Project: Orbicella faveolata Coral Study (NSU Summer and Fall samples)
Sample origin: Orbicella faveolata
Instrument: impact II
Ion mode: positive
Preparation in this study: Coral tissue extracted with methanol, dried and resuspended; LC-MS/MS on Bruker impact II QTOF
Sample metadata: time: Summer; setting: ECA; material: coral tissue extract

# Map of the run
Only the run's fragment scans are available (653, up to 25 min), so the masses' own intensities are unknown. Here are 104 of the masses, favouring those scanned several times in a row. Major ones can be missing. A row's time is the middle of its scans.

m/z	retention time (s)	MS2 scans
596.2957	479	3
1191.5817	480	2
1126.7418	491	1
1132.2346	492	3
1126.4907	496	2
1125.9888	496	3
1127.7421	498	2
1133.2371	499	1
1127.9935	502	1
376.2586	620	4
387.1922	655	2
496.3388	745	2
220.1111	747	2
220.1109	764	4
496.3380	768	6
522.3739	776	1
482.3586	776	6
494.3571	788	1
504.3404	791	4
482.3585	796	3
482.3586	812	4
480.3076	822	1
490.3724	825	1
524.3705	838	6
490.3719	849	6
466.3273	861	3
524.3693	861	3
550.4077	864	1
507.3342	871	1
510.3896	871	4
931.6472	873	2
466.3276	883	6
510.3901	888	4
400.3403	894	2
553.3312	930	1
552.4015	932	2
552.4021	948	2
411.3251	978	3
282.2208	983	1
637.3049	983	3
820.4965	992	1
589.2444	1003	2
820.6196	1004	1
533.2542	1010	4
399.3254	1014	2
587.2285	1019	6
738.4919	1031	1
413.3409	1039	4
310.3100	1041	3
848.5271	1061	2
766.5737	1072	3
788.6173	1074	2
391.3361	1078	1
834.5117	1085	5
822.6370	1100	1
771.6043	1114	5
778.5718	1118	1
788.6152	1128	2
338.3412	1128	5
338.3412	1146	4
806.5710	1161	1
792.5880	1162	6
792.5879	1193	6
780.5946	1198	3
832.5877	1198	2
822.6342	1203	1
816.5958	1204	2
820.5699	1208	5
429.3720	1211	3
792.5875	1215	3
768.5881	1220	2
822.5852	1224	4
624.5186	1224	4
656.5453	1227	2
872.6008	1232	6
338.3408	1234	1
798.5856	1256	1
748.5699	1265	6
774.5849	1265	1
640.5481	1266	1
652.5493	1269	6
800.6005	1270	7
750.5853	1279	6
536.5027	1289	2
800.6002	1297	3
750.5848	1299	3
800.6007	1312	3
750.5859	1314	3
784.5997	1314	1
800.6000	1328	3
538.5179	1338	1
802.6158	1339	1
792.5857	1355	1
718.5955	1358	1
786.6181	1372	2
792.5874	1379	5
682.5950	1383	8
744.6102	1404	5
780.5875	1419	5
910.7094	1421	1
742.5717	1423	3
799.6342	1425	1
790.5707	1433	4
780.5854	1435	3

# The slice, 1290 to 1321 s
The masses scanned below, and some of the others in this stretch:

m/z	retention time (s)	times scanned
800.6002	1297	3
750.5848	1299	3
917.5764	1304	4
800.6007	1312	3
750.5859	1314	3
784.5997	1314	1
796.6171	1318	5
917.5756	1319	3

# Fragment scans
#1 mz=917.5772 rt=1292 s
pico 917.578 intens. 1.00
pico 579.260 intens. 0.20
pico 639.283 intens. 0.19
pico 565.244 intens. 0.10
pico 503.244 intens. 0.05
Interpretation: Best ion formula, uncertain: C56H77N4O7+. Class: Tetrapyrroles and derivatives.
Possible structures for C56H76N4O7 [M+H]+ (probability): C=Cc1c2[nH]c(c1C)C=C1N=C(C(=C(O)C(=O)OC)C3=NC(=CC4=NC(=C2)C(C)=C4CC)C(C)=C3C(=O)OC)C(CCC(=O)OCC=C(C)CCCC(C)CCCC(C)CCCC(C)C)C1C, p=0.19; C=Cc1c(C)c2cc3nc(c4c5nc(cc6[nH]c(cc1[nH]2)c(C)c6CC)C(C)=C5C(=O)OC4(OC)C(=O)OC)C(CCC(=O)OCC=C(C)CCCC(C)CCCC(C)CCCC(C)C)C3C, p=0.19; other, p=0.62
Peaks: 917.578: C56H77N4O7+ precursor; 579.260: C34H35N4O5+; 565.244: C33H33N4O5+

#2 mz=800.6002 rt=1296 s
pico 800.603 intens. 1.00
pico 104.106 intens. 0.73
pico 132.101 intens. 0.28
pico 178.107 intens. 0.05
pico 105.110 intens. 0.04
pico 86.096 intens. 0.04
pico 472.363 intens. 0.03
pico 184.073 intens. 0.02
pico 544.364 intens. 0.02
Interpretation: Best ion formula, uncertain: C48H82NO8+.
Peaks: 800.603: C48H82NO8+ precursor; 178.107: C7H16NO4+; 132.101: C6H14NO2+; 104.106: C5H14NO+; 86.096: C5H12N+

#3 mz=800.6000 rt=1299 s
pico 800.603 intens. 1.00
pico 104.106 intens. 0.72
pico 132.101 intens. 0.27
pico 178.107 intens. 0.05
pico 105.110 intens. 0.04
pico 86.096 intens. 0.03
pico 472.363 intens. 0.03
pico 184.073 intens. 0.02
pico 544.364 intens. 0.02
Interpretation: Best ion formula, uncertain: C48H82NO8+.
Peaks: 800.603: C48H82NO8+ precursor; 178.107: C7H16NO4+; 132.101: C6H14NO2+; 104.106: C5H14NO+; 86.096: C5H12N+

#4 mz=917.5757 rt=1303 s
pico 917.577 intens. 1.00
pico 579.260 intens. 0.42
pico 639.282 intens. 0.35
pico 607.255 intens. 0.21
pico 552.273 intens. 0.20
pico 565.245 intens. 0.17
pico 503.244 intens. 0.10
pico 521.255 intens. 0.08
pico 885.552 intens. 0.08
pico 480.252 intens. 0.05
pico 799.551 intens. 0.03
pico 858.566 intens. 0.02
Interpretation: [M+H]+ of C56H76N4O7; a weak lead is C=Cc1c(C)c2cc3nc(c4c5nc(cc6[nH]c(cc1[nH]2)c(C)c6CC)C(C)=C5C(=O)OC4(OC)C(=O)OC)C(CCC(=O)OCC=C(C)CCCC(C)CCCC(C)CCCC(C)C)C3C or something close to it. A better scan would help confirm this.
Peaks: 917.577: C56H77N4O7+ precursor; 885.552: C55H73N4O6+ loss of CH4O; 639.282: C36H39N4O7+; 607.255: C35H35N4O6+; 579.260: C34H35N4O5+; 565.245: C33H33N4O5+; 552.273: C35H38NO5+; 521.255: C32H33N4O3+; 480.252: C32H34NO3+

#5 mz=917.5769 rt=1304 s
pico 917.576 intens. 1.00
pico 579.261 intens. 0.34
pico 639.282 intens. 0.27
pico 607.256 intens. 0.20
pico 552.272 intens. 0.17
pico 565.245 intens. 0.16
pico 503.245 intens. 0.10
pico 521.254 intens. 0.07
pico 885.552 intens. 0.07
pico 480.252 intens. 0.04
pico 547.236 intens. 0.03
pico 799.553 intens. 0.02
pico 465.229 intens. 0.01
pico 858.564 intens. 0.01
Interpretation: [M+H]+ of C56H76N4O7; a weak lead is C=Cc1c(C)c2cc3nc(c4c5nc(cc6[nH]c(cc1[nH]2)c(C)c6CC)C(C)=C5C(=O)OC4(OC)C(=O)OC)C(CCC(=O)OCC=C(C)CCCC(C)CCCC(C)CCCC(C)C)C3C or something close to it. A better scan would help confirm this.
Peaks: 917.576: C56H77N4O7+ precursor; 885.552: C55H73N4O6+ loss of CH4O; 799.553: C52H71N4O3+ loss of C4H6O4; 607.256: C35H35N4O6+; 579.261: C36H37NO6+•; 565.245: C33H33N4O5+; 552.272: C35H38NO5+; 480.252: C32H34NO3+

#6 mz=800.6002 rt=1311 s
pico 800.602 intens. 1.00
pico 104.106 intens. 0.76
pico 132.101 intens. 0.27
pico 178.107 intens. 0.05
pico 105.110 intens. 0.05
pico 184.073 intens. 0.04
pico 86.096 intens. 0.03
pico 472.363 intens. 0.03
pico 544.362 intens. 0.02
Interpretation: Best ion formula, uncertain: C48H82NO8+.
Peaks: 800.602: C48H82NO8+ precursor; 178.107: C7H16NO4+; 132.101: C6H14NO2+; 104.106: C5H14NO+; 86.096: C5H12N+

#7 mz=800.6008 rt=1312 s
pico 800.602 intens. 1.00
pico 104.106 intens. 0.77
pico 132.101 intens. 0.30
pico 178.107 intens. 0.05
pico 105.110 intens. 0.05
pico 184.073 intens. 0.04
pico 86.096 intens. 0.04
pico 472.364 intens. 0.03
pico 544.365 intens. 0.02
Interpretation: Best ion formula, uncertain: C48H82NO8+.
Peaks: 800.602: C48H82NO8+ precursor; 178.107: C7H16NO4+; 132.101: C6H14NO2+; 104.106: C5H14NO+; 86.096: C5H12N+

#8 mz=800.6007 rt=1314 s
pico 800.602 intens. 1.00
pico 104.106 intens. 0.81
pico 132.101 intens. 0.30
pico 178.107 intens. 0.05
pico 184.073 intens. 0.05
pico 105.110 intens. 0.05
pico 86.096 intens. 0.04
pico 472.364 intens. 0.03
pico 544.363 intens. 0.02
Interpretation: Best ion formula, uncertain: C48H82NO8+.
Peaks: 800.602: C48H82NO8+ precursor; 178.107: C7H16NO4+; 132.101: C6H14NO2+; 104.106: C5H14NO+; 86.096: C5H12N+

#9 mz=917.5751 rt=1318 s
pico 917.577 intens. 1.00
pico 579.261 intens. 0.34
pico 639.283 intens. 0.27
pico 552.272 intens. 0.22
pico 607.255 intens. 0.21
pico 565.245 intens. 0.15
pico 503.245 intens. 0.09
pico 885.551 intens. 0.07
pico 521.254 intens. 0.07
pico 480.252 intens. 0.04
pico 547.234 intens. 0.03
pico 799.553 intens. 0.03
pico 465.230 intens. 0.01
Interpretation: C56H77N4O7+; most likely C56H76N4O7 as [M+H]+. No structure assigned. Class: Tetrapyrroles and derivatives. A better scan would help confirm this.
Possible structures for C56H76N4O7 [M+H]+ (probability): C=Cc1c(C)c2cc3nc(c4c5nc(cc6[nH]c(cc1[nH]2)c(C)c6CC)C(C)=C5C(=O)OC4(OC)C(=O)OC)C(CCC(=O)OCC=C(C)CCCC(C)CCCC(C)CCCC(C)C)C3C, p=0.29; C=Cc1c2[nH]c(c1C)C=C1N=C(C(=C(O)C(=O)OC)C3=NC(=CC4=NC(=C2)C(C)=C4CC)C(C)=C3C(=O)OC)C(CCC(=O)OCC=C(C)CCCC(C)CCCC(C)CCCC(C)C)C1C, p=0.20; other, p=0.51
Peaks: 917.577: C56H77N4O7+ precursor; 885.551: C55H73N4O6+ loss of CH4O; 799.553: C52H71N4O3+ loss of C4H6O4; 607.255: C35H35N4O6+; 579.261: C34H35N4O5+; 565.245: C33H33N4O5+; 552.272: C35H38NO5+; 547.234: C33H31N4O4+; 521.254: C32H33N4O3+; 480.252: C32H34NO3+

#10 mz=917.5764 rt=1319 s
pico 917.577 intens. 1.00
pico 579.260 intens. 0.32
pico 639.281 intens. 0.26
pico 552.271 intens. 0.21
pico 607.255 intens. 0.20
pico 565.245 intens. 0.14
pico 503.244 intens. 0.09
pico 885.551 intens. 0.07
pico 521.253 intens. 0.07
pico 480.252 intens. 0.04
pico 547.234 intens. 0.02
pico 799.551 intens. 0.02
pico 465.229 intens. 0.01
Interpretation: C56H77N4O7+; most likely C56H76N4O7 as [M+H]+. No structure assigned. Class: Tetrapyrroles and derivatives. A better scan would help confirm this.
Possible structures for C56H76N4O7 [M+H]+ (probability): C=Cc1c(C)c2cc3nc(c4c5nc(cc6[nH]c(cc1[nH]2)c(C)c6CC)C(C)=C5C(=O)OC4(OC)C(=O)OC)C(CCC(=O)OCC=C(C)CCCC(C)CCCC(C)CCCC(C)C)C3C, p=0.29; C=Cc1c2[nH]c(c1C)C=C1N=C(C(=C(O)C(=O)OC)C3=NC(=CC4=NC(=C2)C(C)=C4CC)C(C)=C3C(=O)OC)C(CCC(=O)OCC=C(C)CCCC(C)CCCC(C)CCCC(C)C)C1C, p=0.20; other, p=0.51
Peaks: 917.577: C56H77N4O7+ precursor; 885.551: C55H73N4O6+ loss of CH4O; 639.281: C36H39N4O7+; 607.255: C35H35N4O6+; 579.260: C34H35N4O5+; 565.245: C33H33N4O5+; 552.271: C35H38NO5+; 547.234: C33H31N4O4+; 480.252: C32H34NO3+

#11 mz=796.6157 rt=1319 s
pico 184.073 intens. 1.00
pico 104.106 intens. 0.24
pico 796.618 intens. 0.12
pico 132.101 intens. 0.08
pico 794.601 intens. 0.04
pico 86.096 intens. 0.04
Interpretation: Best ion formula, uncertain: C44H88NNaO7P+.
Peaks: 796.618: C44H88NNaO7P+ precursor; 132.101: C6H14NO2+; 104.106: C5H14NO+

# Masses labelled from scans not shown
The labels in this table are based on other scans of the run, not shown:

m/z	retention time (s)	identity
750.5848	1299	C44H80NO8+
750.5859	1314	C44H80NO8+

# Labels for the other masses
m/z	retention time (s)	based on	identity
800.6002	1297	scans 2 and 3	tentatively C48H82NO8+
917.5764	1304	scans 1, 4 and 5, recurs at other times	tentatively C=Cc1c(C)c2cc3nc(c4c5nc(cc6[nH]c(cc1[nH]2)c(C)c6CC)C(C)=C5C(=O)OC4(OC)C(=O)OC)C(CCC(=O)OCC=C(C)CCCC(C)CCCC(C)CCCC(C)C)C3C or an isomer, C56H76N4O7 [M+H]+ (perhaps background, or a peak's tail)
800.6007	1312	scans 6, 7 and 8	tentatively C48H82NO8+
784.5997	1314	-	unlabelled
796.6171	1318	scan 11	tentatively C44H88NNaO7P+
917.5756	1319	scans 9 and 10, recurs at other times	probably C56H76N4O7 [M+H]+ (perhaps background, or a peak's tail)